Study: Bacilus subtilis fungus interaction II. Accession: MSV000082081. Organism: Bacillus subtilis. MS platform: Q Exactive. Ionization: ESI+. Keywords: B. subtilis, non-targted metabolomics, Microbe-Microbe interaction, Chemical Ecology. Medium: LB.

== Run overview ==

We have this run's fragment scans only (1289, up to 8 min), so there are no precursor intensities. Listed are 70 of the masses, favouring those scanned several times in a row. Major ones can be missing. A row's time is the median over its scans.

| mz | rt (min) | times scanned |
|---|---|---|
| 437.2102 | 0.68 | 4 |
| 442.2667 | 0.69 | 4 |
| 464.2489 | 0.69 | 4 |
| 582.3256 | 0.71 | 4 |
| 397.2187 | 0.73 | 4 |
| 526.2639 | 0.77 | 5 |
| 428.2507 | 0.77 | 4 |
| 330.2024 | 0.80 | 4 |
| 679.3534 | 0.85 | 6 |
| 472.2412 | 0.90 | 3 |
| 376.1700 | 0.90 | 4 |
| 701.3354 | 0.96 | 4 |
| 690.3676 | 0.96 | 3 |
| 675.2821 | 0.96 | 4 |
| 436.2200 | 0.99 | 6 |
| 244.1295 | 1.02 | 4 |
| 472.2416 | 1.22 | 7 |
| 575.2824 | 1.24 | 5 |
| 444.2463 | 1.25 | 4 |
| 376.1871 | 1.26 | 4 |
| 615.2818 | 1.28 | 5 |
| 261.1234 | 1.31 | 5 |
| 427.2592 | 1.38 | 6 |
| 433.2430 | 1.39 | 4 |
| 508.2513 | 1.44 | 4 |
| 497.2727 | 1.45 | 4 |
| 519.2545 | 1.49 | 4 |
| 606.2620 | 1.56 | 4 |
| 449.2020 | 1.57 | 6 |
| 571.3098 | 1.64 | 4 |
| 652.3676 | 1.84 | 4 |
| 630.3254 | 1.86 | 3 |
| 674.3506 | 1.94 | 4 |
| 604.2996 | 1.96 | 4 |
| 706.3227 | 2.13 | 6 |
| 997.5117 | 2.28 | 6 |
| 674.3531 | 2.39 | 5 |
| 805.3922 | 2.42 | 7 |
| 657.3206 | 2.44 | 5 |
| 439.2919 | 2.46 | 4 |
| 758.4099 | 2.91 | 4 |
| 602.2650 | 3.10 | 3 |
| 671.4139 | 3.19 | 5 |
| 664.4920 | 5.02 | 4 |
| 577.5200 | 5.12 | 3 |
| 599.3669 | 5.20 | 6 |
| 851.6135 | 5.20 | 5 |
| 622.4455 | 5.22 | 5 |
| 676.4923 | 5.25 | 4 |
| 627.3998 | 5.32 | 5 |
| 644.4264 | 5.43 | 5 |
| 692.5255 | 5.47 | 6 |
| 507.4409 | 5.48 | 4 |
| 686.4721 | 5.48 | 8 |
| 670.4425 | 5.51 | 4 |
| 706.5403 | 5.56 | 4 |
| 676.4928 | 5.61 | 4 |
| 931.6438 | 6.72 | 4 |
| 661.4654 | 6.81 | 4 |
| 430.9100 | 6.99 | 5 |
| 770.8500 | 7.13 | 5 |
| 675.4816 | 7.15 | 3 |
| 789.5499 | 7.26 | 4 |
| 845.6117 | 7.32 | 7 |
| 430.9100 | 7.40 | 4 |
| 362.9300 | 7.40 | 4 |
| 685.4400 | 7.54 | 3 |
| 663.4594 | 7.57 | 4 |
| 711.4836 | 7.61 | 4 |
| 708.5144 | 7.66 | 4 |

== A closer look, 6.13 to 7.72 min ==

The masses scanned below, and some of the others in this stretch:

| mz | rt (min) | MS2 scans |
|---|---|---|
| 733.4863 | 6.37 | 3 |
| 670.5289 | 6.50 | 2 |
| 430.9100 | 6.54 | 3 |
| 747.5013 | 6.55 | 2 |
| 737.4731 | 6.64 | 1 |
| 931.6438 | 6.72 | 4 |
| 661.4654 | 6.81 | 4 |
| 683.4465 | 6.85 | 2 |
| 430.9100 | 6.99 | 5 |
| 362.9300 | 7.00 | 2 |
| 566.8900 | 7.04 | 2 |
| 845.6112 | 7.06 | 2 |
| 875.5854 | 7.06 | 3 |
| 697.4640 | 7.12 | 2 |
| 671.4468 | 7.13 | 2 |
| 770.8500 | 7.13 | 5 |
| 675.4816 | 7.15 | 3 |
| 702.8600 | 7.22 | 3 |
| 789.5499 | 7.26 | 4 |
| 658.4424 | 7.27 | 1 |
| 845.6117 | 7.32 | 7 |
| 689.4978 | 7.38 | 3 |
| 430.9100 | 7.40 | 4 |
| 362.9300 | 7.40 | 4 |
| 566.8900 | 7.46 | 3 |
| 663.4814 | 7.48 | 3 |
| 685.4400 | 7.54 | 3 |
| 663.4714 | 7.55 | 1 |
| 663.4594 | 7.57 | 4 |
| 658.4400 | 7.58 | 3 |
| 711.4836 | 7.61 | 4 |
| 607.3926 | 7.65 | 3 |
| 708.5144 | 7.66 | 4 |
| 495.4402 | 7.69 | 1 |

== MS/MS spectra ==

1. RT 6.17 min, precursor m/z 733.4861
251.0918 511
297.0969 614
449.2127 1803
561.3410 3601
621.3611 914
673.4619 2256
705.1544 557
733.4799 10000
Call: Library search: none. Formula candidates: C37H69N2O12+, score 0.09.

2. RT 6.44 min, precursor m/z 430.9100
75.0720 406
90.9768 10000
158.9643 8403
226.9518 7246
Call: Likely salt cluster ion. Estimated probability 0.80.

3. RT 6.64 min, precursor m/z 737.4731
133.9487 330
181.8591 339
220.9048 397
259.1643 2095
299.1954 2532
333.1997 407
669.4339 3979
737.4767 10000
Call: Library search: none. Formula candidates: C36H70N2O11P+, score 0.15.

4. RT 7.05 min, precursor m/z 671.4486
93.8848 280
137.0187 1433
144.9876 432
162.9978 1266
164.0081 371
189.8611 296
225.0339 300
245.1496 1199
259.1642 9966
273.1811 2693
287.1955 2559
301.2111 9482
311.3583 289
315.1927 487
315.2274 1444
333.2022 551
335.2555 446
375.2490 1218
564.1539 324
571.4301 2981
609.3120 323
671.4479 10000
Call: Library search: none. Formula candidates: C35H63N2O10+, score 0.13.

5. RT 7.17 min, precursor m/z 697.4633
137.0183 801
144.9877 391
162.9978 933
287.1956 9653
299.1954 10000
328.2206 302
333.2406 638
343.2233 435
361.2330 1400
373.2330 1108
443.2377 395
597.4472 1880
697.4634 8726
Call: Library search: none. Formula candidates: C37H65N2O10+, score 0.28.

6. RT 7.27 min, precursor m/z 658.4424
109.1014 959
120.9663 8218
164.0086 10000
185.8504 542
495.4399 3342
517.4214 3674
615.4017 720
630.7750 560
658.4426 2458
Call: Ion C33H66NNaO8P+, likely [M+Na]+ of C33H66NO8P; structure open. Estimated probability 0.98. Likely class: Glycerophospholipids.
Annotated peaks:
  109.1014 = C8H13+
  164.0086 = C2H8NNaO4P+
  517.4214 = C31H58NaO4+
  615.4017 = C31H61NaO8P+ (C2H5N lost)
  658.4426 = C33H66NNaO8P+ precursor

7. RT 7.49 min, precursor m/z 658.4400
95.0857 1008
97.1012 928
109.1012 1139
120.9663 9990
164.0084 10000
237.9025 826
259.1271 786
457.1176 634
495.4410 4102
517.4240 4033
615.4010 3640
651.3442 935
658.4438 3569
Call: Ion C33H66NNaO8P+, likely [M+Na]+ of C33H66NO8P; structure open. Estimated probability 0.98. Likely class: Glycerophospholipids.
Annotated peaks:
  95.0857 = C7H11+
  97.1012 = C7H13+
  109.1012 = C8H13+
  164.0084 = C2H8NNaO4P+
  517.4240 = C31H58NaO4+
  615.4010 = C31H61NaO8P+ (C2H5N lost)
  658.4438 = C33H66NNaO8P+ precursor

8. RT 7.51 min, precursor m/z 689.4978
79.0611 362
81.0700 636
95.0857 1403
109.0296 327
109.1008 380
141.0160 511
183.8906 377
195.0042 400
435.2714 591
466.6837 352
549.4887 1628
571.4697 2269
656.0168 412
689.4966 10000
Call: Ion formula probably C39H70NaO8+.
Annotated peaks:
  81.0700 = C6H9+
  95.0857 = C7H11+
  109.1008 = C8H13+
  141.0160 = C4H6NaO4+
  435.2714 = C23H40NaO6+
  689.4966 = C39H70NaO8+ precursor

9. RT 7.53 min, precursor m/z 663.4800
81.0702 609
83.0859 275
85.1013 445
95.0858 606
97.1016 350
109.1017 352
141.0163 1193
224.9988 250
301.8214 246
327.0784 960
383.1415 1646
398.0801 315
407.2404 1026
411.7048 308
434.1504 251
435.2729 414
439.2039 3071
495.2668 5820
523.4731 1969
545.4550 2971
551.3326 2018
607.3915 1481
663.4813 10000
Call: Composition C37H68NaO8+; not identified further. This scan alone may not settle the call.

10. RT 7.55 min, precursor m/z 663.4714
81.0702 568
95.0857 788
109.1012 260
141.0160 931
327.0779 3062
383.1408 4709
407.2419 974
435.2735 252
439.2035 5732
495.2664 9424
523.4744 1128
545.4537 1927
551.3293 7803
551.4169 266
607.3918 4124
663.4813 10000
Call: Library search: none. No formula scored well. Low-mass fragments fit 95.0857 C7H11+, 81.0702 C6H9+.

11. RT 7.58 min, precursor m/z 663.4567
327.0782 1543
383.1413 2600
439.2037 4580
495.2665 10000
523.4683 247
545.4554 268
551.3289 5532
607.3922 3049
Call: Putatively Tris(2,4-di-tert-butylphenyl)phosphate (C42H63O4P, [M+H]+): CC(C)(C)c1ccc(OP(=O)(Oc2ccc(C(C)(C)C)cc2C(C)(C)C)Oc2ccc(C(C)(C)C)cc2C(C)(C)C)c(C(C)(C)C)c1 A positional isomer or stereoisomer could give the same spectrum. Compound class: Organic phosphoric acids and derivatives.
Annotated peaks:
  383.1413 = C22H24O4P+
  439.2037 = C26H32O4P+
  495.2665 = C30H40O4P+
  551.3289 = C34H48O4P+
  607.3922 = C38H56O4P+ (C4H8 lost)

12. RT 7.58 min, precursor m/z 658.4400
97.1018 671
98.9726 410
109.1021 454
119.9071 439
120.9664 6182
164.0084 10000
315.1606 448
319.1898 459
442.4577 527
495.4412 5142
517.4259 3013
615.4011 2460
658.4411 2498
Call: Ion C33H66NNaO8P+, likely [M+Na]+ of C33H66NO8P; structure open. Estimated probability 0.98. Likely class: Glycerophospholipids.
Annotated peaks:
  97.1018 = C7H13+
  109.1021 = C8H13+
  164.0084 = C2H8NNaO4P+
  315.1606 = C19H23O4+
  615.4011 = C31H61NaO8P+ (C2H5N lost)
  658.4411 = C33H66NNaO8P+ precursor

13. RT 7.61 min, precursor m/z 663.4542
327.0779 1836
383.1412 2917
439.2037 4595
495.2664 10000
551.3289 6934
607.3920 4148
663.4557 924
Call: [M+H]+, C42H63O4P, CC(C)(C)c1ccc(OP(=O)(Oc2ccc(C(C)(C)C)cc2C(C)(C)C)Oc2ccc(C(C)(C)C)cc2C(C)(C)C)c(C(C)(C)C)c1, Tris(2,4-di-tert-butylphenyl)phosphate [level 2] Isomers are not excluded. (Organic acids and derivatives / Organic phosphoric acids and derivatives).
Annotated peaks:
  383.1412 = C22H24O4P+
  439.2037 = C26H32O4P+
  495.2664 = C30H40O4P+
  551.3289 = C34H48O4P+
  607.3920 = C38H56O4P+ (C4H8 lost)
  663.4557 = C42H64O4P+ precursor

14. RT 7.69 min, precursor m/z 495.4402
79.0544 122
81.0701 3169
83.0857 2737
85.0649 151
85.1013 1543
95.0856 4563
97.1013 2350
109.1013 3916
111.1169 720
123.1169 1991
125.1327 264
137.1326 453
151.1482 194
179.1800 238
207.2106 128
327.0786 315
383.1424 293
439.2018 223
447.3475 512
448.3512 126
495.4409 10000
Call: Ion formula probably C31H59O4+. Estimated probability 0.80.
Annotated peaks:
  81.0701 = C6H9+
  83.0857 = C6H11+
  85.1013 = C6H13+
  95.0856 = C7H11+
  97.1013 = C7H13+
  109.1013 = C8H13+
  111.1169 = C8H15+
  123.1169 = C9H15+
  125.1327 = C9H17+
  137.1326 = C10H17+
  151.1482 = C11H19+
  179.1800 = C13H23+
  495.4409 = C31H59O4+ precursor

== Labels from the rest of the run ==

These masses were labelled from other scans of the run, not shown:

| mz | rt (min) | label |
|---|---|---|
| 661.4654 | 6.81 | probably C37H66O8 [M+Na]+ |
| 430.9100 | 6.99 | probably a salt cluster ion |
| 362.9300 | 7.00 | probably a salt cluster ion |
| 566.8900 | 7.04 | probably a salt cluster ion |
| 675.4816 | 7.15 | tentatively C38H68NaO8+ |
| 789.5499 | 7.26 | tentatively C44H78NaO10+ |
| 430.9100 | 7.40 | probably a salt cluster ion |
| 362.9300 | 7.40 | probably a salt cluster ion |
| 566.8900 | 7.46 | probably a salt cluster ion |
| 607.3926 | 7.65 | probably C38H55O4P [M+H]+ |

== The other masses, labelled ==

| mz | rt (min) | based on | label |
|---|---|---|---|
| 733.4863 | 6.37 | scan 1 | unknown |
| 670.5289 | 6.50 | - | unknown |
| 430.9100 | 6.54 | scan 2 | probably a salt cluster ion |
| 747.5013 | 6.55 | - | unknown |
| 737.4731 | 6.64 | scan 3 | unknown |
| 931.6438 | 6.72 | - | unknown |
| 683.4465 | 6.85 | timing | probably [M+2Na-H]+ of the molecule that gives 661.4654 (C37H66O8) |
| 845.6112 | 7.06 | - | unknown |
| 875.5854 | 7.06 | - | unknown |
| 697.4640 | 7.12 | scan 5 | unknown |
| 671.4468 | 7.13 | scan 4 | unknown |
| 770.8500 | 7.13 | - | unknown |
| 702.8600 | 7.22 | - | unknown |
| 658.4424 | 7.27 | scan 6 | probably C33H66NO8P [M+Na]+ |
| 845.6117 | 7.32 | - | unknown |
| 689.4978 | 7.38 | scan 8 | tentatively C39H70NaO8+ |
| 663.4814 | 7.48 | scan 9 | probably C37H68NaO8+ |
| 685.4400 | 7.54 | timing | probably [M+Na]+ of the molecule that gives 663.4594 (putatively Tris(2,4-di-tert-butylphenyl)phosphate), usually a lab contaminant |
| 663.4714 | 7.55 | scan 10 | unknown |
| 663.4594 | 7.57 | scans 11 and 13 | putatively Tris(2,4-di-tert-butylphenyl)phosphate, C42H63O4P [M+H]+, usually a lab contaminant |
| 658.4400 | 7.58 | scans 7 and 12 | probably C33H66NO8P [M+Na]+ |
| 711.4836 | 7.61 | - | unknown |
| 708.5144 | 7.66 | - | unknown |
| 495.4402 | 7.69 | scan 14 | tentatively C31H59O4+ |

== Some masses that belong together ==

- At 6.81 min, 2 masses probably come from one molecule, C37H66O8: 661.4654 [M+Na]+ and 683.4465 [M+2Na-H]+.
- At 7.57 min, 2 masses probably come from one molecule, putatively Tris(2,4-di-tert-butylphenyl)phosphate (C42H63O4P), usually a lab contaminant: 663.4594 [M+H]+ and 685.4400 [M+Na]+.